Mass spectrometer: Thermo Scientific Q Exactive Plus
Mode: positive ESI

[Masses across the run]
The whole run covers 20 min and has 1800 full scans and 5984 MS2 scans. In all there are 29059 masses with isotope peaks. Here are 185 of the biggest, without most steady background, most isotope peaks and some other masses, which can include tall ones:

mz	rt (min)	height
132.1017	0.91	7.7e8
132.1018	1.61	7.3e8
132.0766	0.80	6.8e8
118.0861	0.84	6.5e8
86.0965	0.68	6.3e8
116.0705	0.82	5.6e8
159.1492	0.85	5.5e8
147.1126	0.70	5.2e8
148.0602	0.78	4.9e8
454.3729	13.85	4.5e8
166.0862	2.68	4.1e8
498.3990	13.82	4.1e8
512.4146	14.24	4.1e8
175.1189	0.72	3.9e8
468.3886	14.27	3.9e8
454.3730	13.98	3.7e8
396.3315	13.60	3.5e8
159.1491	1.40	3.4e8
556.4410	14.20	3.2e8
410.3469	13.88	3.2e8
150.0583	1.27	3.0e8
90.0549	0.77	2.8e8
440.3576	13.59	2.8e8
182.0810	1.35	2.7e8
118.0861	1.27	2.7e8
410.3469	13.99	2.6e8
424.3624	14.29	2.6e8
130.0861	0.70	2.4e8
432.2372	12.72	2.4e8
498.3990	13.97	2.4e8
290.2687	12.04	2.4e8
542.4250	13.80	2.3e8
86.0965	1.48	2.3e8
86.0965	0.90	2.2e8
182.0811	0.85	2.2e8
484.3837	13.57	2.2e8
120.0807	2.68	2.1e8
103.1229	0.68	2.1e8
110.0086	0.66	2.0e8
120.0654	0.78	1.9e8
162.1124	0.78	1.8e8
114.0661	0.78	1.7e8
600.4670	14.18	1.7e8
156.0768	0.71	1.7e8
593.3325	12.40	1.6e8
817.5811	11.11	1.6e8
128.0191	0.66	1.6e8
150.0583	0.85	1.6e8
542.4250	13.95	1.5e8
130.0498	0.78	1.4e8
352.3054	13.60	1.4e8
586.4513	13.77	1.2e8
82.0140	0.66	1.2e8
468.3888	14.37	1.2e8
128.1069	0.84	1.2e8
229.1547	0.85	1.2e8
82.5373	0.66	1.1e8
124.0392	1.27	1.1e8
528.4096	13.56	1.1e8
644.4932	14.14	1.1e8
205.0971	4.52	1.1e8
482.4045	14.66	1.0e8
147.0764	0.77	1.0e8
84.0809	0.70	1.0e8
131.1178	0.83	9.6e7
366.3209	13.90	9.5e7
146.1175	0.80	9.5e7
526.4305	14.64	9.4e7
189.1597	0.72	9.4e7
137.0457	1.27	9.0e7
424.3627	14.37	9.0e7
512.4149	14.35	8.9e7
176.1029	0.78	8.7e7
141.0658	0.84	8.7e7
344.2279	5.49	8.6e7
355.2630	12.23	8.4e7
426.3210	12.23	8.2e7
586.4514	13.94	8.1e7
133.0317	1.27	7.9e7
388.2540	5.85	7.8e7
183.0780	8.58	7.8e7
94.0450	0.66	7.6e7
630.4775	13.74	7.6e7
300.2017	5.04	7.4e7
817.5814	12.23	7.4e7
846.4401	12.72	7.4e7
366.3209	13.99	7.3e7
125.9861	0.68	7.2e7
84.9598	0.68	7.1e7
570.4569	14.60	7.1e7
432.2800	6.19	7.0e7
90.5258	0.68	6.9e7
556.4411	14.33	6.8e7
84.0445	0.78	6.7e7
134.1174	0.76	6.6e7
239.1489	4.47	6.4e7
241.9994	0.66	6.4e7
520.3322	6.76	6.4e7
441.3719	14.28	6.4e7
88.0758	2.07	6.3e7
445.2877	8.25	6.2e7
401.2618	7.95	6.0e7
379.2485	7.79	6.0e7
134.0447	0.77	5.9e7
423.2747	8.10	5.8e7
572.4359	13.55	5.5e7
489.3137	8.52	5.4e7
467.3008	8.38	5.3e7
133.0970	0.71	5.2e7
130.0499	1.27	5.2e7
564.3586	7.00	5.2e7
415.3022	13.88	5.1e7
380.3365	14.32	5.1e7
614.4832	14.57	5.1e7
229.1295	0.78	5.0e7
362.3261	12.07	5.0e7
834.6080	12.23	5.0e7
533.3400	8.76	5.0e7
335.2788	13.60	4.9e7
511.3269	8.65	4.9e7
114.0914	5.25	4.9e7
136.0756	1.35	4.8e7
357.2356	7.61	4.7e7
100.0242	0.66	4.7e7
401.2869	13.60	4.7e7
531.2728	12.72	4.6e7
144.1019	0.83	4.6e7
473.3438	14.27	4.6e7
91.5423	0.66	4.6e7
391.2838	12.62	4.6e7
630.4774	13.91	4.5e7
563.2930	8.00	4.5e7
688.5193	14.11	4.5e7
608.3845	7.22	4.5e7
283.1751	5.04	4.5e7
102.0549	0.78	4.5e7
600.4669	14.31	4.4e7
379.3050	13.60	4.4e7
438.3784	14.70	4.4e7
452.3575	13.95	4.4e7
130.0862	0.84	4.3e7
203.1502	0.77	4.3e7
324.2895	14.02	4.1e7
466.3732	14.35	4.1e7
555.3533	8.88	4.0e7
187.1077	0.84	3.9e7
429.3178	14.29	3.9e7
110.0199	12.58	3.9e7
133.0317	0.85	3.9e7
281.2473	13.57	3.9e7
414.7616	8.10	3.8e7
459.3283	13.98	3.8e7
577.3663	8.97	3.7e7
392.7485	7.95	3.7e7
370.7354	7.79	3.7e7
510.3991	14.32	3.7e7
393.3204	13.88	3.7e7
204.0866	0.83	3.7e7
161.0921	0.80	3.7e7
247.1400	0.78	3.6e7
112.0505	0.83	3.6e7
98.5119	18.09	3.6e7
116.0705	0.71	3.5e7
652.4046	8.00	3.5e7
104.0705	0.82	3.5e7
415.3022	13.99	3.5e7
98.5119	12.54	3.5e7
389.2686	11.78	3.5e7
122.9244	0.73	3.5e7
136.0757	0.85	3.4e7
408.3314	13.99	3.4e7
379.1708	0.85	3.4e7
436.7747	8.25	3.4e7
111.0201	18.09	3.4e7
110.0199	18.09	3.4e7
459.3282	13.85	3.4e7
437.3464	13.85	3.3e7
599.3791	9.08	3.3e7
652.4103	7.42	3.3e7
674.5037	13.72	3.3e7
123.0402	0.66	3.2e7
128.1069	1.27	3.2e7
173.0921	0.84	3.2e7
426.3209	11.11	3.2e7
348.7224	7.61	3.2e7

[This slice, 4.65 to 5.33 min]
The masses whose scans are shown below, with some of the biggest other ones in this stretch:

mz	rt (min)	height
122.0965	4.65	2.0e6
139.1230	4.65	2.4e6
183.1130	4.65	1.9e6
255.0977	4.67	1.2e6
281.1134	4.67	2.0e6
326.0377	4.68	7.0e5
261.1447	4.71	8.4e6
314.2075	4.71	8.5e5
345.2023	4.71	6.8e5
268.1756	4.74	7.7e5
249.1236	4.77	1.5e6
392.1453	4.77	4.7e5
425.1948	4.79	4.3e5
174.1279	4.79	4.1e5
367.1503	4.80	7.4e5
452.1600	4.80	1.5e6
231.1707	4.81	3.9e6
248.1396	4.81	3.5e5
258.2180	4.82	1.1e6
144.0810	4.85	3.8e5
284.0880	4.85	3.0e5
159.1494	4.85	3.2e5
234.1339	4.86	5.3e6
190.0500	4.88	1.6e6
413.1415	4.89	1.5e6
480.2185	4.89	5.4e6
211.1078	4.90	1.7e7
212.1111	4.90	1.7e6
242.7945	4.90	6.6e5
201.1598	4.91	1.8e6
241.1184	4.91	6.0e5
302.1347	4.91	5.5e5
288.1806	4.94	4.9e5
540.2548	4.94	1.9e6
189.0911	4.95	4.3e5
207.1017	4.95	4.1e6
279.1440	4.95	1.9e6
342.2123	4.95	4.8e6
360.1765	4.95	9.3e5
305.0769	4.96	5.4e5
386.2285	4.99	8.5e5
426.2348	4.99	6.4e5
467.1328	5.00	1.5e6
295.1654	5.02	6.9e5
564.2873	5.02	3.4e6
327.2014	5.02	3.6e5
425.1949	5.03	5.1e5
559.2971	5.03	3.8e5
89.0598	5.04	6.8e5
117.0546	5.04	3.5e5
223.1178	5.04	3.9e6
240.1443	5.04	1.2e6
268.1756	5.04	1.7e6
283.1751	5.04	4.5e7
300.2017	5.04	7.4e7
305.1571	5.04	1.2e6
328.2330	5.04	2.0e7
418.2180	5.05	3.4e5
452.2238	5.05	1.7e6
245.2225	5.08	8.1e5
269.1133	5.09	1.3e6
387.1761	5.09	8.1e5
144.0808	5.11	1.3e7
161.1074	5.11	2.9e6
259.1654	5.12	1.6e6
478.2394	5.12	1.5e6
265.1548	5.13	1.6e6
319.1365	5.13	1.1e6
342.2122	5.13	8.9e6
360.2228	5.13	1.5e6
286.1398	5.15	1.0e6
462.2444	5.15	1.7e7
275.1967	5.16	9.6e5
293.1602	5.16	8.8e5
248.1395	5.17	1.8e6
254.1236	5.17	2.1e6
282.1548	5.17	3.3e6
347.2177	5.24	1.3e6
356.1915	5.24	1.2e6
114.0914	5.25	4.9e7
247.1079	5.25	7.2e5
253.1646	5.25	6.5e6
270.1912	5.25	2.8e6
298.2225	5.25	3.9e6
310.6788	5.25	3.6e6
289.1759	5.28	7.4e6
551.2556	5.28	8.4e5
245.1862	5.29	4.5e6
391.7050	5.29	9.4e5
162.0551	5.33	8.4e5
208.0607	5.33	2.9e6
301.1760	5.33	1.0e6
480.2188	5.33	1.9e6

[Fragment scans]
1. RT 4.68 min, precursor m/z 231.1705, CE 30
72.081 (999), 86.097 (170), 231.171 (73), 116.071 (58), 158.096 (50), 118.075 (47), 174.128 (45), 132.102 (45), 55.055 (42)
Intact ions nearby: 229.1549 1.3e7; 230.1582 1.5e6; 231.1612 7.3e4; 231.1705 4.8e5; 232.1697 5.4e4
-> Ion C11H23N2O3+, likely [M+H]+ of C11H22N2O3; structure open. Likely class: Carboxylic acids and derivatives.
Peak assignments:
- 231.171 = C11H23N2O3+ (precursor)
- 132.102 = C6H14NO2+
- 116.071 = C5H10NO2+
- 86.097 = C5H12N+
- 72.081 = C4H10N+
- 55.055 = C4H7+
Ranked candidates for C11H22N2O3 [M+H]+:
- 8% Valylleucine, CC(C)CC(NC(=O)C(N)C(C)C)C(=O)O
- 5% ValylIsoleucine, CCC(C)C(NC(=O)C(N)C(C)C)C(=O)O
- 87% something else

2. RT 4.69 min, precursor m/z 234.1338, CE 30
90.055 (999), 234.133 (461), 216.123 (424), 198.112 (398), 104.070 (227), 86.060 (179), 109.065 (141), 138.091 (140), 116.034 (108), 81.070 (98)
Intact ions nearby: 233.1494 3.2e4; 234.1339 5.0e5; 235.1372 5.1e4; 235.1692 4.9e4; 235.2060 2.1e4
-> Ion C10H20NO5+, likely [M+H]+ of C10H19NO5; structure open.
Peak assignments:
- 234.133 = C10H20NO5+ (precursor)
- 216.123 = C10H18NO4+
- 198.112 = C10H16NO3+
- 138.091 = C8H12NO+
- 116.034 = C4H6NO3+
- 109.065 = C7H9O+
- 104.070 = C4H10NO2+
- 90.055 = C3H8NO2+
- 86.060 = C4H8NO+
- 81.070 = C6H9+
Ranked candidates for C10H19NO5 [M+H]+:
- 20% CC(O)C(C)(C)C(O)C(=O)NCCC(=O)O
- 10% CCC(C)(CO)C(O)C(=O)NCCC(=O)O (in silico)
- 3% CC(C)(CCO)C(O)C(=O)NCCC(=O)O
- 67% something else

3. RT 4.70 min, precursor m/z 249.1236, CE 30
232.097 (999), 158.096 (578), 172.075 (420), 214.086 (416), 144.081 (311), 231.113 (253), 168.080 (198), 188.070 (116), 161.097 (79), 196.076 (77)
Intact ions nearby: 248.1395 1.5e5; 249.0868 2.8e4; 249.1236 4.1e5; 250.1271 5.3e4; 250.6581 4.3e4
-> Ion C13H17N2O3+, likely [M+H]+ of C13H16N2O3; structure open.
Peak assignments:
- 232.097 = C13H14NO3+
- 231.113 = C13H15N2O2+
- 214.086 = C13H12NO2+
- 196.076 = C13H10NO+
- 188.070 = C11H10NO2+
- 172.075 = C11H10NO+
- 168.080 = C12H10N+
- 161.097 = C11H13O+
- 158.096 = C11H12N+
- 144.081 = C10H10N+
Ranked candidates for C13H16N2O3 [M+H]+:
- 19% 2-amino-3-[2-(2-hydroxyethyl)-1H-indol-3-yl]propanoic acid, NC(Cc1c(CCO)[nH]c2ccccc12)C(=O)O
- 3% NC(CC12OCCC1Nc1ccccc12)C(=O)O
- 3% NC(CC12CCOC1Nc1ccccc12)C(=O)O
- 75% something else

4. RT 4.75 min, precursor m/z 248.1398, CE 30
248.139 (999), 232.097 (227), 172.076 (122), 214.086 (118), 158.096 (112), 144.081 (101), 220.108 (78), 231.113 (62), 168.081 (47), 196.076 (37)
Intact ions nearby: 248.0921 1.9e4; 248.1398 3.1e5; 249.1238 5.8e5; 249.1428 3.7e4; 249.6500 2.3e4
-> Ion C13H18N3O2+, likely [M+H]+ of C13H17N3O2; structure open. This scan alone may not settle the call.
Peak assignments:
- 248.139 = C13H18N3O2+ (precursor)
- 231.113 = C13H15N2O2+
- 220.108 = C11H14N3O2+
- 172.076 = C11H10NO+
- 168.081 = C12H10N+
- 158.096 = C11H12N+
- 144.081 = C10H10N+

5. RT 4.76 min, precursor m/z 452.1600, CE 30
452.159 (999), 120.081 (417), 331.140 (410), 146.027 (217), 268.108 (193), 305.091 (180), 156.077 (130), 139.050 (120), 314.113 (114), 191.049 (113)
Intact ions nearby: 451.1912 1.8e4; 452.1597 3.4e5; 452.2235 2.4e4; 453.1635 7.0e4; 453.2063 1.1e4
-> Ion formula C19H26N5O6S+; adduct and structure open.
Peak assignments:
- 452.159 = C19H26N5O6S+ (precursor)
- 331.140 = C16H19N4O4+
- 156.077 = C6H10N3O2+
- 146.027 = C5H8NO2S+
- 139.050 = C6H7N2O2+
- 120.081 = C8H10N+

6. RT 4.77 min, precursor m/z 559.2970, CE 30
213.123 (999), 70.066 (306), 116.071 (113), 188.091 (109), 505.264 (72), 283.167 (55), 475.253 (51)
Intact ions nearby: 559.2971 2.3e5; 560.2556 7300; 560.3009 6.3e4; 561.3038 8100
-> Low-mass fragments fit 116.071 C5H10NO2+, 70.066 C4H8N+. No confident formula. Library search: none.

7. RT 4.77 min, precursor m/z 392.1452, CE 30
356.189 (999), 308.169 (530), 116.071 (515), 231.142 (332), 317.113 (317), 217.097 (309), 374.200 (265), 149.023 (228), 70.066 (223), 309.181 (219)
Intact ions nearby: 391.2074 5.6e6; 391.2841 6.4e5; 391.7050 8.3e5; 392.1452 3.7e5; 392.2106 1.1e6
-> Ion formula probably C18H22N3O7+. Another ion of the same compound would help confirm this. The spectrum may be mixed.

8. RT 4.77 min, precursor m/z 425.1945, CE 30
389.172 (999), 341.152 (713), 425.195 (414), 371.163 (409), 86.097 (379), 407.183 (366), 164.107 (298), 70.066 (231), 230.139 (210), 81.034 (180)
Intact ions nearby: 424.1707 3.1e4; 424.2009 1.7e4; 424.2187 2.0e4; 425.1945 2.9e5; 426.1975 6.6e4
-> Ion formula probably C17H33N2O8S+.
Peak assignments:
- 425.195 = C17H33N2O8S+ (precursor)
- 407.183 = C17H31N2O7S+
- 371.163 = C17H27N2O5S+
- 341.152 = C16H25N2O4S+
- 230.139 = C11H20NO4+
- 164.107 = C10H14NO+
- 86.097 = C5H12N+
- 81.034 = C5H5O+
- 70.066 = C4H8N+

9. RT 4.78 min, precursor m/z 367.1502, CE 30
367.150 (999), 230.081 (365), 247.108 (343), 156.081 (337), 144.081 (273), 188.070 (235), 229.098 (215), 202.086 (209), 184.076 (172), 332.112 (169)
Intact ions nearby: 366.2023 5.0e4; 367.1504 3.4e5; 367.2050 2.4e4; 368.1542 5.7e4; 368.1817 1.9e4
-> Candidate ion formulas, none certain: C17H23N2O7+, score 0.93. The first would be C17H22N2O7 as [M+H]+. Assuming C17H23N2O7+: peaks explained: 332.112 C17H18NO6+, 247.108 C13H15N2O3+, 230.081 C13H12NO3+, 229.098 C13H13N2O2+, 202.086 C12H12NO2+, 188.070 C11H10NO2+, 184.076 C12H10NO+, 156.081 C11H10N+, 144.081 C10H10N+. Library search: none.

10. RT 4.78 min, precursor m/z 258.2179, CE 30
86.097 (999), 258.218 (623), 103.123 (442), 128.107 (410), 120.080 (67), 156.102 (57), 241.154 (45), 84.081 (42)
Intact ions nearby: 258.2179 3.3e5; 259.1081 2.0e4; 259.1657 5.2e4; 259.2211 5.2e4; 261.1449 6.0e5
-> Ion C13H28N3O2+, likely [M+H]+ of C13H27N3O2; structure open. Likely class: Carboxylic acids and derivatives.
Peak assignments:
- 258.218 = C13H28N3O2+ (precursor)
- 156.102 = C8H14NO2+
- 128.107 = C7H14NO+
- 120.080 = C8H10N+
- 103.123 = C5H15N2+
- 86.097 = C5H12N+
- 84.081 = C5H10N+
Ranked candidates for C13H27N3O2 [M+H]+:
- 10% CC(=O)NC(CC(C)C)C(=O)NCCCCCN (in silico)
- 8% CCC(C)C(NC(C)=O)C(=O)NCCCCCN (in silico)
- 82% something else

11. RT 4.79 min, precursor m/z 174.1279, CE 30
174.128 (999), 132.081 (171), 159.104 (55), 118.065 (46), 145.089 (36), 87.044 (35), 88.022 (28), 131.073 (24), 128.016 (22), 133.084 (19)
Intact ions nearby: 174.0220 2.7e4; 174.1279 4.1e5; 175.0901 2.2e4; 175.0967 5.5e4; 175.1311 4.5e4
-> Tentatively 2,2,4-Trimethyl-1,2-dihydroquinoline, CC1=CC(C)(C)Nc2ccccc21 (C12H15N, [M+H]+). Likely class: Quinolines and derivatives.
Peak assignments:
- 174.128 = C12H16N+ (precursor)
- 159.104 = C11H13N+•
- 145.089 = C10H11N+•
- 132.081 = C9H10N+
- 131.073 = C9H9N+•
- 118.065 = C8H8N+
Ranked candidates for C12H15N [M+H]+:
- 63% 2,2,4-Trimethyl-1,2-dihydroquinoline, CC1=CC(C)(C)Nc2ccccc21
- 37% something else

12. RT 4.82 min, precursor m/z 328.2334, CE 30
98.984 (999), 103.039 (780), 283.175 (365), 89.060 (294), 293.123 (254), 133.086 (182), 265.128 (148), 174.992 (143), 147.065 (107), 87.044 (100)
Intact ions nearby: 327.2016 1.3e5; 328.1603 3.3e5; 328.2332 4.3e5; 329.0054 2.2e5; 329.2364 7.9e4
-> Losses from the precursor: C2H7N to 283.175. Low-mass fragments fit 103.039 C4H7O3+, 89.060 C4H9O2+, 87.044 C4H7O2+. No confident formula. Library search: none. The spectrum may be mixed.

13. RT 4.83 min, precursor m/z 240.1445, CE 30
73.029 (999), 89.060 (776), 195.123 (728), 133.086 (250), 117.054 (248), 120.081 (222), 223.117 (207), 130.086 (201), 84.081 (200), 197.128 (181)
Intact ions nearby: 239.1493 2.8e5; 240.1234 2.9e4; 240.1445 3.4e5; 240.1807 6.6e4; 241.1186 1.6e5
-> Ion formula C9H22NO6+; adduct and structure open. Likely class: Carboxylic acids and derivatives.
Peak assignments:
- 223.117 = C9H19O6+
- 195.123 = C8H19O5+
- 117.054 = C5H9O3+
- 89.060 = C4H9O2+
- 73.029 = C3H5O2+

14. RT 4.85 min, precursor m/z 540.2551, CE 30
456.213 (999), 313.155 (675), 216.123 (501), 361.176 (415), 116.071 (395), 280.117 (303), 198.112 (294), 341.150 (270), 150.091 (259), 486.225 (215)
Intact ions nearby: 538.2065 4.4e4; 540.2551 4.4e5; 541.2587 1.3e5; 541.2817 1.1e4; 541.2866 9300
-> Ion C25H38N3O10+, likely [M+H]+ of C25H37N3O10; structure open. Likely class: Carboxylic acids and derivatives.
Peak assignments:
- 486.225 = C25H32N3O7+
- 456.213 = C24H30N3O6+
- 361.176 = C19H25N2O5+
- 313.155 = C18H21N2O3+
- 280.117 = C14H18NO5+
- 216.123 = C10H18NO4+
- 198.112 = C10H16NO3+
- 150.091 = C9H12NO+
- 116.071 = C5H10NO2+

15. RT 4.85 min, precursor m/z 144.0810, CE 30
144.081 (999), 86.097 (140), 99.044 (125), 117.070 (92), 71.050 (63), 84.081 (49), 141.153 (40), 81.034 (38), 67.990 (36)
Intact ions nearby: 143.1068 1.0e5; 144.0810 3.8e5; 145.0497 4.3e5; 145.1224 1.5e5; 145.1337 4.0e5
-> Ion formula C10H10N+; adduct and structure open. This scan alone may not settle the call.

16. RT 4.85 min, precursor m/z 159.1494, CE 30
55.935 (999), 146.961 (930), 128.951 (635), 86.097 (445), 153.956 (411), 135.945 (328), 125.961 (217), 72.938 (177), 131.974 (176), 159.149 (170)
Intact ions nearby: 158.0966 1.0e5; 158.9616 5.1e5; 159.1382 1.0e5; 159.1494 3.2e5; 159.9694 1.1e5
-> Likely C3:0 Cadaverine, CCC(=O)NCCCCCN (C8H18N2O, [M+H]+). Some main peaks are unassigned, so the spectrum may be mixed. The spectrum may be mixed.

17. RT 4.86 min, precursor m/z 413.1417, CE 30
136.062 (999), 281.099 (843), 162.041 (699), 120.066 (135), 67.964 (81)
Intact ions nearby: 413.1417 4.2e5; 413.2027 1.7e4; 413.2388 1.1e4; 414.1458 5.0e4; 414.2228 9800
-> Level 3: C15H20N6O8 | [M+H]+ | N6-Threonylcarbamoyladenosine or isomer | c1(NC(=O)NC(C(=O)O)C(C)O)ncnc2c1ncn2C1OC(CO)C(O)C1O. (Nucleosides, nucleotides, and analogues > Purine nucleosides).
Peak assignments:
- 281.099 = C10H13N6O4+
- 162.041 = C6H4N5O+
- 136.062 = C5H6N5+
- 120.066 = C4H10NO3+

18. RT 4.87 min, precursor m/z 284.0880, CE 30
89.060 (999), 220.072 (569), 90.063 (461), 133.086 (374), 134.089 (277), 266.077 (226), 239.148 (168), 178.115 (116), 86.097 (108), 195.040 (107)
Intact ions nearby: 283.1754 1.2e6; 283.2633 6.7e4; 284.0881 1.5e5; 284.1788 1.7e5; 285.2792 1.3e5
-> Losses from the precursor: CH2O2 + H2O to 220.072. Low-mass fragments fit 89.060 C4H9O2+, 86.097 C5H12N+. No confident formula. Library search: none. The spectrum may be mixed.

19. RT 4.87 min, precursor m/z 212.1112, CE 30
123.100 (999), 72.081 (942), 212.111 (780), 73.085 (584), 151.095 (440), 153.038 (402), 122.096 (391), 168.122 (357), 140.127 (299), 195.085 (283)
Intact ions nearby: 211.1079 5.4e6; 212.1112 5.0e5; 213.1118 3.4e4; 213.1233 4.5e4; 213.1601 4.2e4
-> Ion formula C10H15N2O3+; adduct and structure open. The selected precursor is its M+1 isotope peak.

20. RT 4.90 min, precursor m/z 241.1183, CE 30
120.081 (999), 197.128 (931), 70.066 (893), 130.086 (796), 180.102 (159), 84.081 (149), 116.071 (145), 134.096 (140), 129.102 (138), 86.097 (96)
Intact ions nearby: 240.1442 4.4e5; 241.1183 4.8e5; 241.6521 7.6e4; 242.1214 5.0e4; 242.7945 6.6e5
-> Ion formula probably C11H17N2O4+.
Peak assignments:
- 197.128 = C10H17N2O2+
- 180.102 = C10H14NO2+
- 134.096 = C9H12N+
- 130.086 = C6H12NO2+
- 129.102 = C6H13N2O+
- 120.081 = C8H10N+
- 116.071 = C5H10NO2+
- 86.097 = C5H12N+
- 84.081 = C5H10N+
- 70.066 = C4H8N+

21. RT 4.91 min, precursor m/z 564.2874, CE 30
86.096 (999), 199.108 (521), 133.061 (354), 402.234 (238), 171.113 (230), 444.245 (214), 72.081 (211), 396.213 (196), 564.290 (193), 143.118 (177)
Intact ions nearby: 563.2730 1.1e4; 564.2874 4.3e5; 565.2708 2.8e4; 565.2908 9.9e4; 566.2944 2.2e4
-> Ion C23H42N5O11+, likely [M+H]+ of C23H41N5O11; structure open. Likely class: Carboxylic acids and derivatives.
Peak assignments:
- 564.290 = C23H42N5O11+ (precursor)
- 402.234 = C17H32N5O6+
- 396.213 = C19H30N3O6+
- 199.108 = C9H15N2O3+
- 171.113 = C8H15N2O2+
- 143.118 = C7H15N2O+
- 133.061 = C4H9N2O3+
- 86.096 = C5H12N+
- 72.081 = C4H10N+

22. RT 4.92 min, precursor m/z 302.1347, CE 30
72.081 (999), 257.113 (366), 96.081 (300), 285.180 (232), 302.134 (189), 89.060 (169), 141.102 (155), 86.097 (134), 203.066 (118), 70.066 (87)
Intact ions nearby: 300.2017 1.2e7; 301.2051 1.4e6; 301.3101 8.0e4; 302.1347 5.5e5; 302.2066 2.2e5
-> Ion C12H20N3O6+, likely [M+H]+ of C12H19N3O6; structure open.
Peak assignments:
- 302.134 = C12H20N3O6+ (precursor)
- 257.113 = C11H17N2O5+
- 203.066 = C7H11N2O5+
- 141.102 = C7H13N2O+
- 96.081 = C6H10N+
- 89.060 = C4H9O2+
- 86.097 = C5H12N+
- 72.081 = C4H10N+
- 70.066 = C4H8N+
Ranked candidates:
- 7% C=C(NC(=O)C(N)C(C)C)C(=O)NC(CC(=O)O)C(=O)O as [M+H]+ (in silico)
- 6% Val-Ser-Asp, CC(C)C(N)C(=O)NC(CO)C(=O)NC(CC(=O)O)C(=O)O as [M+H-H2O]+
- 87% something else

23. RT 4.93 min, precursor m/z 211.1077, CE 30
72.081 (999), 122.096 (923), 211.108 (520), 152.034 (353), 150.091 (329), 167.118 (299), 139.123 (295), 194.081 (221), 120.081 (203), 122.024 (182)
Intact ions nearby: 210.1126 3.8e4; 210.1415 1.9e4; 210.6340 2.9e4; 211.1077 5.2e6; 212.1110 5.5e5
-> Ion C10H15N2O3+, likely [M+H]+ of C10H14N2O3; structure open.
Peak assignments:
- 211.108 = C10H15N2O3+ (precursor)
- 194.081 = C10H12NO3+
- 167.118 = C9H15N2O+
- 152.034 = C7H6NO3+
- 150.091 = C9H12NO+
- 139.123 = C8H15N2+
- 122.096 = C8H12N+
- 122.024 = C6H4NO2+
- 120.081 = C8H10N+
- 72.081 = C4H10N+
Ranked candidates for C10H14N2O3 [M+H]+:
- 12% NCCCCn1c(C=O)ccc1C(=O)O (in silico)
- 88% something else

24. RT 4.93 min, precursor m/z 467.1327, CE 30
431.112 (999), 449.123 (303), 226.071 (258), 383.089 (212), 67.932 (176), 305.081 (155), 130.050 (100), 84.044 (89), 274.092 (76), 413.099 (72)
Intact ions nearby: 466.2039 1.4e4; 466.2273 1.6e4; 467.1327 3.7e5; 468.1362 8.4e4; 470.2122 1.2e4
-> Losses from the precursor: H2O to 449.123, 2 H2O to 431.112, C6H10O5 to 305.081. Candidate ion formulas, none certain: C17H27N2O11S+, score 0.86; C24H20N4NaO5+, score 0.10. The first would be C17H26N2O11S as [M+H]+. Assuming C17H27N2O11S+: peaks explained: 449.123 C17H25N2O10S+, 431.112 C17H23N2O9S+, 383.089 C16H19N2O7S+, 305.081 C11H17N2O6S+, 274.092 C11H16NO7+, 226.071 C10H12NO5+, 130.050 C5H8NO3+, 84.044 C4H6NO+. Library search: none.

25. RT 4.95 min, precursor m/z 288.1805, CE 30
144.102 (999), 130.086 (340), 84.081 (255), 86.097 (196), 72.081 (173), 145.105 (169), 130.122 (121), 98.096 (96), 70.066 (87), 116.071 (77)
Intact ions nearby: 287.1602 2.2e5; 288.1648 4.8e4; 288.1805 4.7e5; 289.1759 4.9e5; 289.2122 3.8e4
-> Ion formula C14H26NO5+; adduct and structure open. Likely class: Carboxylic acids and derivatives.
Peak assignments:
- 144.102 = C7H14NO2+
- 130.122 = C7H16NO+
- 130.086 = C6H12NO2+
- 116.071 = C5H10NO2+
- 98.096 = C6H12N+
- 86.097 = C5H12N+
- 84.081 = C5H10N+
- 72.081 = C4H10N+
- 70.066 = C4H8N+

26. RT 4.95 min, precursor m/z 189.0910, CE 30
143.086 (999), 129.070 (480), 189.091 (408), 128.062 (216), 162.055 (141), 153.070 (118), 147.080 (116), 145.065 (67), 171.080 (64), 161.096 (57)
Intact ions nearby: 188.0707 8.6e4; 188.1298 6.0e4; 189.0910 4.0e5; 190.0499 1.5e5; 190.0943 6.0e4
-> Ion formula C12H13O2+; adduct and structure open.
Peak assignments:
- 189.091 = C12H13O2+ (precursor)
- 171.080 = C12H11O+
- 161.096 = C11H13O+
- 153.070 = C12H9+
- 147.080 = C10H11O+
- 145.065 = C10H9O+
- 143.086 = C11H11+
- 129.070 = C10H9+
- 128.062 = C10H8+•

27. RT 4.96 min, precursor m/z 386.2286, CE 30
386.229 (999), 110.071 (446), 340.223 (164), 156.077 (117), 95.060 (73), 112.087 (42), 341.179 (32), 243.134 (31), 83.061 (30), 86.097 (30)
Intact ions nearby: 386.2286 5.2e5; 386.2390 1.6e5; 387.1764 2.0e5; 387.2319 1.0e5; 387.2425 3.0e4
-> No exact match. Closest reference: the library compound, CCCCCC(C)NC(Cc1cnc[nH]1)C(=O)O ([M+H]+ 254.1863), shifted by +132.0423 (+C5H8O4). That gives C18H31N3O6 ([M+H]+). The formula is firmer than the structure.
Peak assignments:
- 386.229 = C18H32N3O6+ (precursor)
- 340.223 = C17H30N3O4+
- 156.077 = C6H10N3O2+
- 112.087 = C5H10N3+
- 110.071 = C5H8N3+
- 95.060 = C5H7N2+
- 83.061 = C4H7N2+

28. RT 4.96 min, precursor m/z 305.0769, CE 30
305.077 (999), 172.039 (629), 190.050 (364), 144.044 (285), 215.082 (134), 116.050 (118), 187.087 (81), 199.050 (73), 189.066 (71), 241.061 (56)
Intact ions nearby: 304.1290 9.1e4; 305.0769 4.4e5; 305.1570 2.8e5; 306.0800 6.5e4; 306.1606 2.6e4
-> Ion formula C14H13N2O6+; adduct and structure open. Likely class: Carboxylic acids and derivatives.
Peak assignments:
- 305.077 = C14H13N2O6+ (precursor)
- 241.061 = C13H9N2O3+
- 215.082 = C12H11N2O2+
- 199.050 = C11H7N2O2+
- 190.050 = C10H8NO3+
- 189.066 = C10H9N2O2+
- 187.087 = C11H11N2O+
- 172.039 = C10H6NO2+
- 144.044 = C9H6NO+
- 116.050 = C8H6N+

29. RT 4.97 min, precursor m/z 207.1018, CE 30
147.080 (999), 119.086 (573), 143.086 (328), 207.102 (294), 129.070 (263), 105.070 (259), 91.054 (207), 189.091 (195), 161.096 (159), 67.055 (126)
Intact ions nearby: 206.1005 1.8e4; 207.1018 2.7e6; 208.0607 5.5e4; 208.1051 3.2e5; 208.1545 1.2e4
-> Ion formula C12H15O3+; adduct and structure open.
Peak assignments:
- 207.102 = C12H15O3+ (precursor)
- 189.091 = C12H13O2+
- 161.096 = C11H13O+
- 147.080 = C10H11O+
- 143.086 = C11H11+
- 129.070 = C10H9+
- 119.086 = C9H11+
- 105.070 = C8H9+
- 91.054 = C7H7+
- 67.055 = C5H7+

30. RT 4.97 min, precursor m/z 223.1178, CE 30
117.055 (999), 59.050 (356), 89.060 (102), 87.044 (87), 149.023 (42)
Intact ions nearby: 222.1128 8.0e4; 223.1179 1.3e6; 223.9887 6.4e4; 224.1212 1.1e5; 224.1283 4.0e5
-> Ion C9H19O6+, likely [M+H]+ of C9H18O6; structure open.
Peak assignments:
- 117.055 = C5H9O3+
- 89.060 = C4H9O2+
- 87.044 = C4H7O2+
- 59.050 = C3H7O+
Ranked candidates for C9H18O6 [M+H]+:
- 9% methyl 2-[2-[2-(2-hydroxyethoxy)ethoxy]ethoxy]acetate, COC(=O)COCCOCCOCCO
- 4% 2-[2-(2-hydroxyethoxy)ethoxy]ethyl 2-methoxyacetate, COCC(=O)OCCOCCOCCO
- 87% something else

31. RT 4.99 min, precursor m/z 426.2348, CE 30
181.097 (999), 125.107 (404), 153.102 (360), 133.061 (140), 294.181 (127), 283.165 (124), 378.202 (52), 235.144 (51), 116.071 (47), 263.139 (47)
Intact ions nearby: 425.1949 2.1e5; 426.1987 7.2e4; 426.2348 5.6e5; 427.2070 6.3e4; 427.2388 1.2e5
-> Low-mass fragments fit 153.102 C8H13N2O+, 125.107 C7H13N2+. Candidate ion formulas, none certain: C19H32N5O6+, score 0.46. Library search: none.

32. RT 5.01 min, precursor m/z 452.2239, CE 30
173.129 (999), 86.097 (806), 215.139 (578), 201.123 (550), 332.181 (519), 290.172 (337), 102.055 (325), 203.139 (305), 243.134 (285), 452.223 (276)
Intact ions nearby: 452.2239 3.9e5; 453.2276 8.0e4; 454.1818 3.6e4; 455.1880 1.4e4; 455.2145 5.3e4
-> Ion C18H34N3O10+, likely [M+H]+ of C18H33N3O10; structure open.
Peak assignments:
- 452.223 = C18H34N3O10+ (precursor)
- 332.181 = C14H26N3O6+
- 290.172 = C12H24N3O5+
- 243.134 = C11H19N2O4+
- 215.139 = C10H19N2O3+
- 203.139 = C9H19N2O3+
- 201.123 = C9H17N2O3+
- 173.129 = C8H17N2O2+
- 102.055 = C4H8NO2+
- 86.097 = C5H12N+

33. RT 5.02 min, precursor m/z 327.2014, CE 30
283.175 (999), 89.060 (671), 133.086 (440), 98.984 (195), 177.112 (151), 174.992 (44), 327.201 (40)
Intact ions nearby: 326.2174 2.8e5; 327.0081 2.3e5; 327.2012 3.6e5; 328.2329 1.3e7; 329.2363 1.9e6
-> [M+H]+ of C14H30O8: heptaethylene glycol, OCCOCCOCCOCCOCCOCCOCCO. Likely class: Organooxygen compounds.
Peak assignments:
- 327.201 = C14H31O8+ (precursor)
- 283.175 = C12H27O7+
- 177.112 = C8H17O4+ (piece *CCOCCOCCOCCO)
- 89.060 = C4H9O2+ (piece *CCOCCO)
Ranked candidates for C14H30O8 [M+H]+:
- 96% heptaethylene glycol, OCCOCCOCCOCCOCCOCCOCCO
- 4% something else

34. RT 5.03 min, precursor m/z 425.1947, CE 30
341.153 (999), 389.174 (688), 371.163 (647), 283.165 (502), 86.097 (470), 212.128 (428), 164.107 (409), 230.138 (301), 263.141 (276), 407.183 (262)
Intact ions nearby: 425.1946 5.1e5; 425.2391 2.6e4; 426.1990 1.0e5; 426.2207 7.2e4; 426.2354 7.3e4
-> Ion formula probably C17H33N2O8S+.
Peak assignments:
- 407.183 = C17H31N2O7S+
- 389.174 = C17H29N2O6S+
- 371.163 = C17H27N2O5S+
- 341.153 = C16H25N2O4S+
- 283.165 = C14H23N2O4+
- 230.138 = C11H20NO4+
- 212.128 = C11H18NO3+
- 164.107 = C10H14NO+
- 86.097 = C5H12N+

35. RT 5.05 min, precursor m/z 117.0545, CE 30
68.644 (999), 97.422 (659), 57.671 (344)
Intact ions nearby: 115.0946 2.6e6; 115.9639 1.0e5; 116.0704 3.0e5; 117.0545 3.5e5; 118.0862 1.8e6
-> Comes out with scan 30, which has this ion among its fragments, so it may be a piece broken off in the ion source. Going by this scan only: Ion formula probably C5H9O3+. This scan alone may not settle the call. Some main peaks are unassigned, so the spectrum may be mixed.

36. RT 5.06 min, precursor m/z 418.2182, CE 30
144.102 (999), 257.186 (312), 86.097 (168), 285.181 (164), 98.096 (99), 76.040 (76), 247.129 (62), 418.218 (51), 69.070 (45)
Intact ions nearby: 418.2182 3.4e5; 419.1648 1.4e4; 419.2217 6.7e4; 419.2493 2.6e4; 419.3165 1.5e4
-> Ion C18H32N3O8+, likely [M+H]+ of C18H31N3O8; structure open.
Peak assignments:
- 418.218 = C18H32N3O8+ (precursor)
- 285.181 = C14H25N2O4+
- 257.186 = C13H25N2O3+
- 247.129 = C10H19N2O5+
- 144.102 = C7H14NO2+
- 98.096 = C6H12N+
- 86.097 = C5H12N+
- 76.040 = C2H6NO2+
- 69.070 = C5H9+

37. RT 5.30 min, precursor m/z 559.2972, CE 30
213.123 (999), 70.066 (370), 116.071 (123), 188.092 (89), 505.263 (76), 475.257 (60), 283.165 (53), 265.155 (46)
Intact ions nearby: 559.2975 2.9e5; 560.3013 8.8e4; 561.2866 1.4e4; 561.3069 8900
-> Low-mass fragments fit 116.071 C5H10NO2+, 70.066 C4H8N+. No confident formula. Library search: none.

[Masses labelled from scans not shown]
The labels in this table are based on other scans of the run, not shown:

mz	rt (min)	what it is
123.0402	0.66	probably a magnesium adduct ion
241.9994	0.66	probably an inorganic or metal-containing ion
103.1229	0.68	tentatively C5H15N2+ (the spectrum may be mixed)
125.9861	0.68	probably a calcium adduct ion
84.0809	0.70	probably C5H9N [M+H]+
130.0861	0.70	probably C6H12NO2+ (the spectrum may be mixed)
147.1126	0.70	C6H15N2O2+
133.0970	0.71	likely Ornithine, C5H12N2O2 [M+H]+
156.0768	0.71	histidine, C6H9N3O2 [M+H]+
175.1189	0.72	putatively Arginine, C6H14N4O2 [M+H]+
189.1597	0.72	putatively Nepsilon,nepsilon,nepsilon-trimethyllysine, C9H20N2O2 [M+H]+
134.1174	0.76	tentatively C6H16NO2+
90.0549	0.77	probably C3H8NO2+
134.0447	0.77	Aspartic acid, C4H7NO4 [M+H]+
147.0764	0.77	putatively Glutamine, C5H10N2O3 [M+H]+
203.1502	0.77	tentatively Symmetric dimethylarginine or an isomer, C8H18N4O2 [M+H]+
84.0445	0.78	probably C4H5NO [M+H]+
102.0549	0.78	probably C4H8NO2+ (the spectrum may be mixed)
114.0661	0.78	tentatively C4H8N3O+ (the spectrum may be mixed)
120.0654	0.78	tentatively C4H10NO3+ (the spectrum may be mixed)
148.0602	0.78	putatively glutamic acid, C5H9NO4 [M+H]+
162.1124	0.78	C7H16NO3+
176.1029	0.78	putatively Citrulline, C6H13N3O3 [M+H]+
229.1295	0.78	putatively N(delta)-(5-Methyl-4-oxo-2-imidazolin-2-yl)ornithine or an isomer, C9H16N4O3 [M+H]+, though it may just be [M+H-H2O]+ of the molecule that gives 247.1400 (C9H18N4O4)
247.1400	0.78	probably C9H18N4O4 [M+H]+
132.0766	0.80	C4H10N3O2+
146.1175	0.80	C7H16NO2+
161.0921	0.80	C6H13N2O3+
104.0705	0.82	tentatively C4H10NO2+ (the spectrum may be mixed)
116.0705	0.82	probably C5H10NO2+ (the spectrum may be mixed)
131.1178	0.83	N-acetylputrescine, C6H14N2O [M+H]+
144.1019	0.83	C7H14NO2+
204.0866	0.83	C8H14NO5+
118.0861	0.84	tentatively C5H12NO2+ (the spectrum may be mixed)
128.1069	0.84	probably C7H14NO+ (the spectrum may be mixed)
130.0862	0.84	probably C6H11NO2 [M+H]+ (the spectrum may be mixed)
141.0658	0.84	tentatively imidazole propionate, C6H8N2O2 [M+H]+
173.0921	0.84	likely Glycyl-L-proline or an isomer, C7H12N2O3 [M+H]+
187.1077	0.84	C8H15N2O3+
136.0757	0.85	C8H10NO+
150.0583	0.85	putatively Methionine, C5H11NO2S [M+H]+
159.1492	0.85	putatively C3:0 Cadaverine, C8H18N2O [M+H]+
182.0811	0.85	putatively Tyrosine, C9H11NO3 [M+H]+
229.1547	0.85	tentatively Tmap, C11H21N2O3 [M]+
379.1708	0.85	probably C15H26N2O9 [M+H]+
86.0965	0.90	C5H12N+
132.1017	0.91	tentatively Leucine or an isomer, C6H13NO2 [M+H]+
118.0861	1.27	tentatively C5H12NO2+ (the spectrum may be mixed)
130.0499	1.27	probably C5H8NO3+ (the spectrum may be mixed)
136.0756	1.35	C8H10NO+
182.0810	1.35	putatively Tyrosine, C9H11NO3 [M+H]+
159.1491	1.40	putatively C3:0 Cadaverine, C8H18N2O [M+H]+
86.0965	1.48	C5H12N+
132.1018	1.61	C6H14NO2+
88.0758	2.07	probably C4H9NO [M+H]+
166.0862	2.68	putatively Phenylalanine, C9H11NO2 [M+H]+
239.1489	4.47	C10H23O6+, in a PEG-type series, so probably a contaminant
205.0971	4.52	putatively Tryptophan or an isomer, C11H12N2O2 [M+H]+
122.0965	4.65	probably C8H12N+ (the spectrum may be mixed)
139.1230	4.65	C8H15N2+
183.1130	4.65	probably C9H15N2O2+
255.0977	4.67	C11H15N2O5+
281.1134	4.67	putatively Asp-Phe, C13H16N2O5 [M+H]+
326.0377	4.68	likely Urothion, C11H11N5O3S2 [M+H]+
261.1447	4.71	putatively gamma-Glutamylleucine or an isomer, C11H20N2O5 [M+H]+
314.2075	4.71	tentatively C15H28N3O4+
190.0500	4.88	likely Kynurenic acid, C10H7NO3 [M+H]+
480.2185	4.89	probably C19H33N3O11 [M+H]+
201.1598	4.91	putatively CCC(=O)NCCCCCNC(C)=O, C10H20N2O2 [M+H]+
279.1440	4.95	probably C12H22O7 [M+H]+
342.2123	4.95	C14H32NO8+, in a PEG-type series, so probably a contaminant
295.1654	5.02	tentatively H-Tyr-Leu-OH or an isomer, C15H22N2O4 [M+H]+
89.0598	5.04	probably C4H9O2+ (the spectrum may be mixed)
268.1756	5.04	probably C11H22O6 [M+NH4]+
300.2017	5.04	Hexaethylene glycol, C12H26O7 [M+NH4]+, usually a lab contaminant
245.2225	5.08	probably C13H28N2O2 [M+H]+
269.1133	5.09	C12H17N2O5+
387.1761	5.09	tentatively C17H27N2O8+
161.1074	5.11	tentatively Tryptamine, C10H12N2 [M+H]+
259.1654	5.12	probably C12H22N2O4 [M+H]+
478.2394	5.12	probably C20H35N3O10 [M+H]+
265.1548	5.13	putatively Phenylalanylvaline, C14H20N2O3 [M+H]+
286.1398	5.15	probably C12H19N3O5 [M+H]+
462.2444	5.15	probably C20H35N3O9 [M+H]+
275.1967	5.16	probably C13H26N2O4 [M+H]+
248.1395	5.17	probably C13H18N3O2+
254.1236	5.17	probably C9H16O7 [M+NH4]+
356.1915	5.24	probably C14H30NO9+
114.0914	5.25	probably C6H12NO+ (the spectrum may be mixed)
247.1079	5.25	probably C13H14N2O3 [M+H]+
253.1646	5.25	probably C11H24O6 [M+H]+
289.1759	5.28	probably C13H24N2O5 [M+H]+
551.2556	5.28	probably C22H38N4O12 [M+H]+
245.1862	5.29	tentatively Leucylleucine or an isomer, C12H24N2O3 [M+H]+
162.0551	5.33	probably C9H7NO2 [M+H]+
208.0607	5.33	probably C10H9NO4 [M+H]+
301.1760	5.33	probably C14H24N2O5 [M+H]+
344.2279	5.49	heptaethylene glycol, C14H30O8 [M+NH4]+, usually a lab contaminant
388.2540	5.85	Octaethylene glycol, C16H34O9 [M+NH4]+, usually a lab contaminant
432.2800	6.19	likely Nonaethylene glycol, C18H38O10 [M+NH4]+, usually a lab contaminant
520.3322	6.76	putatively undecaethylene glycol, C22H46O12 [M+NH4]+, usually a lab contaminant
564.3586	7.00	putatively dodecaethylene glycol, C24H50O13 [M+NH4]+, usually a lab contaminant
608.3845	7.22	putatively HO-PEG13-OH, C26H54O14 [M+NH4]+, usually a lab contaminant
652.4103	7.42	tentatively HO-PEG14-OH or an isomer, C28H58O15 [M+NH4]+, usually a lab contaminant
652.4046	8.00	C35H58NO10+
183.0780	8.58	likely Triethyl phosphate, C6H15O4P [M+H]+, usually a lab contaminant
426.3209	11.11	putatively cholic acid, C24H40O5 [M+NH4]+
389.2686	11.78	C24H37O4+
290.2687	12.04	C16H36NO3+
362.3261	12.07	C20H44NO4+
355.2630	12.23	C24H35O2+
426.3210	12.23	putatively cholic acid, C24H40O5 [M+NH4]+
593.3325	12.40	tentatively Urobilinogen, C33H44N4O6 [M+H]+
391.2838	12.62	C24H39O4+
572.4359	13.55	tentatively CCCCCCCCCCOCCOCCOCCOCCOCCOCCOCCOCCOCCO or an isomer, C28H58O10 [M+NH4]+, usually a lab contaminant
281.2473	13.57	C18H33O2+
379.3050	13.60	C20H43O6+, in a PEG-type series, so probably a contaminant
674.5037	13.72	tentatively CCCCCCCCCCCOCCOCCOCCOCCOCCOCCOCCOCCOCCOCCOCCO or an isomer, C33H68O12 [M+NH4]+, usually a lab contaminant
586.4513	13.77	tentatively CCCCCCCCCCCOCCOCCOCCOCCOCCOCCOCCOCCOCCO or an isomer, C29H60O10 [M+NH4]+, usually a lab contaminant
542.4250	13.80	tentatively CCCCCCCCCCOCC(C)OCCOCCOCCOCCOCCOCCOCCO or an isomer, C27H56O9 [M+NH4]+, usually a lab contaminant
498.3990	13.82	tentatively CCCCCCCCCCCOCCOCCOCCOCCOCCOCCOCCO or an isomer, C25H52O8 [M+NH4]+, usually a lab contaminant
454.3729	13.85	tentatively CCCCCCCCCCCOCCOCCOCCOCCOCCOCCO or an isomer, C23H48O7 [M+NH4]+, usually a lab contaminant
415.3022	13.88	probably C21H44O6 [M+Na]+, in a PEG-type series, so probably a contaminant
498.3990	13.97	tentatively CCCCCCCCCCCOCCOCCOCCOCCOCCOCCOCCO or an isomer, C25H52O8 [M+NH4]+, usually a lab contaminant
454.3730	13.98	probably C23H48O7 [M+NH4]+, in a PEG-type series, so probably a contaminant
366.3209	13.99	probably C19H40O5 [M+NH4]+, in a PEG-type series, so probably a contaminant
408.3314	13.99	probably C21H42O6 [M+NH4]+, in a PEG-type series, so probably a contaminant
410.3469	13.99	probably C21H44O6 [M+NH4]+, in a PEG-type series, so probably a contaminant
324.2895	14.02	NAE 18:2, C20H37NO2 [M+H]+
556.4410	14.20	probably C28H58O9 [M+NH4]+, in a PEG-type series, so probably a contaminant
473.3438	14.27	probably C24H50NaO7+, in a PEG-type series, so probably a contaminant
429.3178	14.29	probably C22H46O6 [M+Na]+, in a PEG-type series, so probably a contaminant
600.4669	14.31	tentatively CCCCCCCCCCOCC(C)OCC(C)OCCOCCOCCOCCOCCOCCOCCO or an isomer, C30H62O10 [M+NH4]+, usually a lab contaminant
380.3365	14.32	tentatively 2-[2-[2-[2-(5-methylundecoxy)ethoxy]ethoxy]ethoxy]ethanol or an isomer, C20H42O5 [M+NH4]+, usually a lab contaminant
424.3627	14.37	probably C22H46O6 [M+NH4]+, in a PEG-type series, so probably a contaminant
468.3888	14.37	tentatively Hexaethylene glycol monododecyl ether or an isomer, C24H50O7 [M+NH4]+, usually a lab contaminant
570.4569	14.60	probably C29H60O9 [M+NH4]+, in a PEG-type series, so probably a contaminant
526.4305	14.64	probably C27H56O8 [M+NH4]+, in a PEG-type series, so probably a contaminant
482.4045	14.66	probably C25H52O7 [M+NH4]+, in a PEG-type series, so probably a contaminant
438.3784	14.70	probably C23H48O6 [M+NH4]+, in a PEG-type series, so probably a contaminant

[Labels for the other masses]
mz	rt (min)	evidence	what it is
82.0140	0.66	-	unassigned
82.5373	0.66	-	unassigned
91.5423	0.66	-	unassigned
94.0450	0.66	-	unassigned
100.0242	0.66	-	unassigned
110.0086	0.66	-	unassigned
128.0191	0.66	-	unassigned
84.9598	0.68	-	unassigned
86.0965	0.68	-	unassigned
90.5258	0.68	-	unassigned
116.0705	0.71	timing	probably [M+H-NH3]+ of the molecule that gives 133.0970 (likely Ornithine)
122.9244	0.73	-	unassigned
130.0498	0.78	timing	probably [M+H-NH3]+ of the molecule that gives 147.0764 (putatively Glutamine)
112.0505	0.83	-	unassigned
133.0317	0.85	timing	probably [M+H-NH3]+ of the molecule that gives 150.0583 (putatively Methionine)
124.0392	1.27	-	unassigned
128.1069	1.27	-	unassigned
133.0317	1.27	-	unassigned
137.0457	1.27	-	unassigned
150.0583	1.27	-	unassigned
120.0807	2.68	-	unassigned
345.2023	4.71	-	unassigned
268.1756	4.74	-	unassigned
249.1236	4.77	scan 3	probably C13H16N2O3 [M+H]+
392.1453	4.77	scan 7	tentatively C18H22N3O7+ (the spectrum may be mixed)
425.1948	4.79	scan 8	tentatively C17H33N2O8S+
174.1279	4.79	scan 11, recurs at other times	tentatively 2,2,4-Trimethyl-1,2-dihydroquinoline, C12H15N [M+H]+, usually a lab contaminant (perhaps background, or a peak's tail)
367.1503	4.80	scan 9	unassigned
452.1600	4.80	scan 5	C19H26N5O6S+
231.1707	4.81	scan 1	probably C11H22N2O3 [M+H]+
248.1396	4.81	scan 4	probably C13H17N3O2 [M+H]+
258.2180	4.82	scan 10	probably C13H27N3O2 [M+H]+
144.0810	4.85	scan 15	probably C10H10N+
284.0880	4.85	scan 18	unassigned
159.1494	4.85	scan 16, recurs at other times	likely C3:0 Cadaverine, C8H18N2O [M+H]+ (the spectrum may be mixed) (perhaps background, or a peak's tail)
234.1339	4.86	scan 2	probably C10H19NO5 [M+H]+
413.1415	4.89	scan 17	tentatively N6-Threonylcarbamoyladenosine or an isomer, C15H20N6O8 [M+H]+
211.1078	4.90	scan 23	probably C10H14N2O3 [M+H]+
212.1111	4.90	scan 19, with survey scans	probably an isotope peak of 211.1078
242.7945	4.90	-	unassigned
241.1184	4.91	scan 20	tentatively C11H17N2O4+
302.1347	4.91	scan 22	probably C12H19N3O6 [M+H]+
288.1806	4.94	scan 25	C14H26NO5+
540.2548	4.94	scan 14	probably C25H37N3O10 [M+H]+
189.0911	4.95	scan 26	C12H13O2+
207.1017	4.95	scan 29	C12H15O3+
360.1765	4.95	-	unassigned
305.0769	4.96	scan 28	C14H13N2O6+
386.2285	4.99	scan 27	probably C18H31N3O6 [M+H]+
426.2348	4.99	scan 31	unassigned
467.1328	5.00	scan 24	unassigned
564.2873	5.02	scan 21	probably C23H41N5O11 [M+H]+
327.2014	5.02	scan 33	heptaethylene glycol, C14H30O8 [M+H]+, usually a lab contaminant
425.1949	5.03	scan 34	tentatively C17H33N2O8S+
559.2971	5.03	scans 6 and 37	unassigned
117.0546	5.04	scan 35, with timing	C5H9O3+, probably an in-source fragment of the molecule that gives 223.1178 (C9H18O6)
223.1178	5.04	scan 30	probably C9H18O6 [M+H]+
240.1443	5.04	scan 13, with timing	probably [M+NH4]+ of the molecule that gives 223.1178 (C9H18O6)
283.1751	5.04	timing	probably [M+H]+ of the molecule that gives 300.2017 (Hexaethylene glycol), usually a lab contaminant
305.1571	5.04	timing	probably [M+Na]+ of the molecule that gives 300.2017 (Hexaethylene glycol), usually a lab contaminant
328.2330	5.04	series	likely a PEG-type polymer or detergent, in a series 44.026 Da apart in neutral mass
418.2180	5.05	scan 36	probably C18H31N3O8 [M+H]+
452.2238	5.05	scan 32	probably C18H33N3O10 [M+H]+
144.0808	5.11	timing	probably [M+H-NH3]+ of the molecule that gives 161.1074 (tentatively Tryptamine)
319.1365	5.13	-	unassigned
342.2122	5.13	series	likely a PEG-type polymer or detergent, in a series 44.026 Da apart in neutral mass
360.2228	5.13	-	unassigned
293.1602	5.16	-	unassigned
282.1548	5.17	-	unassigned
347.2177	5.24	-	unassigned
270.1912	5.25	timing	probably [M+NH4]+ of the molecule that gives 253.1646 (C11H24O6)
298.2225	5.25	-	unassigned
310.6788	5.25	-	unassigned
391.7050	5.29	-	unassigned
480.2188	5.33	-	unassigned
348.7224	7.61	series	likely a PEG-type polymer or detergent, in a series 44.026 Da apart in neutral mass
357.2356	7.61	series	likely a PEG-type polymer or detergent, in a series 44.026 Da apart in neutral mass
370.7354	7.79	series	likely a PEG-type polymer or detergent, in a series 44.026 Da apart in neutral mass
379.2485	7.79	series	likely a PEG-type polymer or detergent, in a series 44.026 Da apart in neutral mass
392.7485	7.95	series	likely a PEG-type polymer or detergent, in a series 44.026 Da apart in neutral mass
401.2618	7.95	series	likely a PEG-type polymer or detergent, in a series 44.026 Da apart in neutral mass
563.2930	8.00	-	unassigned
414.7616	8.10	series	likely a PEG-type polymer or detergent, in a series 44.026 Da apart in neutral mass
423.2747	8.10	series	likely a PEG-type polymer or detergent, in a series 44.026 Da apart in neutral mass
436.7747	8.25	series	likely a PEG-type polymer or detergent, in a series 44.026 Da apart in neutral mass
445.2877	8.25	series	likely a PEG-type polymer or detergent, in a series 44.026 Da apart in neutral mass
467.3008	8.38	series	likely a PEG-type polymer or detergent, in a series 44.026 Da apart in neutral mass
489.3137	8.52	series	likely a PEG-type polymer or detergent, in a series 44.026 Da apart in neutral mass
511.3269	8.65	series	likely a PEG-type polymer or detergent, in a series 44.026 Da apart in neutral mass
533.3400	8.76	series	likely a PEG-type polymer or detergent, in a series 44.026 Da apart in neutral mass
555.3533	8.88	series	likely a PEG-type polymer or detergent, in a series 44.026 Da apart in neutral mass
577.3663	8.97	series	likely a PEG-type polymer or detergent, in a series 44.026 Da apart in neutral mass
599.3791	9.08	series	likely a PEG-type polymer or detergent, in a series 44.026 Da apart in neutral mass
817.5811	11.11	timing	probably [2M+H]+ of the molecule that gives 426.3209 (putatively cholic acid)
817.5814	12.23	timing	probably [2M+H]+ of the molecule that gives 426.3210 (putatively cholic acid)
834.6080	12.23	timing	probably [2M+NH4]+ of the molecule that gives 426.3210 (putatively cholic acid)
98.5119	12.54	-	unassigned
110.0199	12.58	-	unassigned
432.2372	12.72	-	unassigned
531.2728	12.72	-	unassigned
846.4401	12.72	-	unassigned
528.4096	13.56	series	likely a PEG-type polymer or detergent, in a series 44.026 Da apart in neutral mass
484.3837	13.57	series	likely a PEG-type polymer or detergent, in a series 44.026 Da apart in neutral mass
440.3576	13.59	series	likely a PEG-type polymer or detergent, in a series 44.026 Da apart in neutral mass
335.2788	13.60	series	likely a PEG-type polymer or detergent, in a series 44.026 Da apart in neutral mass
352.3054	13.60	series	likely a PEG-type polymer or detergent, in a series 44.026 Da apart in neutral mass
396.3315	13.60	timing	probably [M+NH4]+ of the molecule that gives 379.3050 (C20H42O6), in a PEG-type series, so probably a contaminant
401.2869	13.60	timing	probably [M+Na]+ of the molecule that gives 379.3050 (C20H42O6), in a PEG-type series, so probably a contaminant
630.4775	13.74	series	likely a PEG-type polymer or detergent, in a series 44.026 Da apart in neutral mass
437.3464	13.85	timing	probably [M+H]+ of the molecule that gives 454.3729 (tentatively CCCCCCCCCCCOCCOCCOCCOCCOCCOCCO or an isomer), usually a lab contaminant
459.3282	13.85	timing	probably [M+Na]+ of the molecule that gives 454.3729 (tentatively CCCCCCCCCCCOCCOCCOCCOCCOCCOCCO or an isomer), usually a lab contaminant
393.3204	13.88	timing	probably [M+H]+ of the molecule that gives 415.3022 (C21H44O6), in a PEG-type series, so probably a contaminant
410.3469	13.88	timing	probably [M+NH4]+ of the molecule that gives 415.3022 (C21H44O6), in a PEG-type series, so probably a contaminant
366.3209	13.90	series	likely a PEG-type polymer or detergent, in a series 44.026 Da apart in neutral mass
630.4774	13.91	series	likely a PEG-type polymer or detergent, in a series 44.026 Da apart in neutral mass
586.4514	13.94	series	likely a PEG-type polymer or detergent, in a series 44.026 Da apart in neutral mass
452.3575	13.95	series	likely a PEG-type polymer or detergent, in a series 44.026 Da apart in neutral mass
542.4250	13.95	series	likely a PEG-type polymer or detergent, in a series 44.026 Da apart in neutral mass
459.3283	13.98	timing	probably [M+Na]+ of the molecule that gives 454.3730 (C23H48O7), in a PEG-type series, so probably a contaminant
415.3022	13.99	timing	probably [M+Na]+ of the molecule that gives 410.3469 (C21H44O6), in a PEG-type series, so probably a contaminant
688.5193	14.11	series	likely a PEG-type polymer or detergent, in a series 44.026 Da apart in neutral mass
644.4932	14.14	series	likely a PEG-type polymer or detergent, in a series 44.026 Da apart in neutral mass
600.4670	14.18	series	likely a PEG-type polymer or detergent, in a series 44.026 Da apart in neutral mass
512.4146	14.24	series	likely a PEG-type polymer or detergent, in a series 44.026 Da apart in neutral mass
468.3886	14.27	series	likely a PEG-type polymer or detergent, in a series 44.026 Da apart in neutral mass
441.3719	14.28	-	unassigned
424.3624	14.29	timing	probably [M+NH4]+ of the molecule that gives 429.3178 (C22H46O6), in a PEG-type series, so probably a contaminant
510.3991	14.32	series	likely a PEG-type polymer or detergent, in a series 44.026 Da apart in neutral mass
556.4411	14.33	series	likely a PEG-type polymer or detergent, in a series 44.026 Da apart in neutral mass
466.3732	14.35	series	likely a PEG-type polymer or detergent, in a series 44.026 Da apart in neutral mass
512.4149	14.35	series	likely a PEG-type polymer or detergent, in a series 44.026 Da apart in neutral mass
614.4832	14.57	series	likely a PEG-type polymer or detergent, in a series 44.026 Da apart in neutral mass
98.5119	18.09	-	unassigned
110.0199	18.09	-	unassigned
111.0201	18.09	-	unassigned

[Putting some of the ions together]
- At 0.71 min, 2 masses probably come from one molecule, likely Ornithine (C5H12N2O2): 133.0970 [M+H]+ and 116.0705 [M+H-NH3]+.
- At 0.77 min, 2 masses probably come from one molecule, putatively Glutamine (C5H10N2O3): 147.0764 [M+H]+ and 130.0498 [M+H-NH3]+.
- At 0.85 min, 2 masses probably come from one molecule, putatively Methionine (C5H11NO2S): 150.0583 [M+H]+ and 133.0317 [M+H-NH3]+.
- At 5.04 min, 3 masses probably come from one molecule, Hexaethylene glycol (C12H26O7), usually a lab contaminant: 300.2017 [M+NH4]+, 283.1751 [M+H]+ and 305.1571 [M+Na]+.
- At 5.04 min, 3 masses probably come from one molecule, C9H18O6: 223.1178 [M+H]+, 240.1443 [M+NH4]+ and 117.0546 fragment.
- At 5.11 min, 2 masses probably come from one molecule, tentatively Tryptamine (C10H12N2): 161.1074 [M+H]+ and 144.0808 [M+H-NH3]+.
- At 5.25 min, 2 masses probably come from one molecule, C11H24O6: 253.1646 [M+H]+ and 270.1912 [M+NH4]+.
- At 11.11 min, 2 masses probably come from one molecule, putatively cholic acid (C24H40O5): 426.3209 [M+NH4]+ and 817.5811 [2M+H]+.
- At 12.23 min, 3 masses probably come from one molecule, putatively cholic acid (C24H40O5): 426.3210 [M+NH4]+, 817.5814 [2M+H]+ and 834.6080 [2M+NH4]+.
- At 13.60 min, 3 masses probably come from one molecule, C20H42O6, in a PEG-type series, so probably a contaminant: 379.3050 [M+H]+, 401.2869 [M+Na]+ and 396.3315 [M+NH4]+.
- At 13.85 min, 3 masses probably come from one molecule, tentatively CCCCCCCCCCCOCCOCCOCCOCCOCCOCCO or an isomer (C23H48O7), usually a lab contaminant: 454.3729 [M+NH4]+, 437.3464 [M+H]+ and 459.3282 [M+Na]+.
- At 13.88 min, 3 masses probably come from one molecule, C21H44O6, in a PEG-type series, so probably a contaminant: 415.3022 [M+Na]+, 393.3204 [M+H]+ and 410.3469 [M+NH4]+.
- At 13.98 min, 2 masses probably come from one molecule, C23H48O7, in a PEG-type series, so probably a contaminant: 454.3730 [M+NH4]+ and 459.3283 [M+Na]+.
- At 13.99 min, 2 masses probably come from one molecule, C21H44O6, in a PEG-type series, so probably a contaminant: 410.3469 [M+NH4]+ and 415.3022 [M+Na]+.
- At 14.29 min, 2 masses probably come from one molecule, C22H46O6, in a PEG-type series, so probably a contaminant: 429.3178 [M+Na]+ and 424.3624 [M+NH4]+.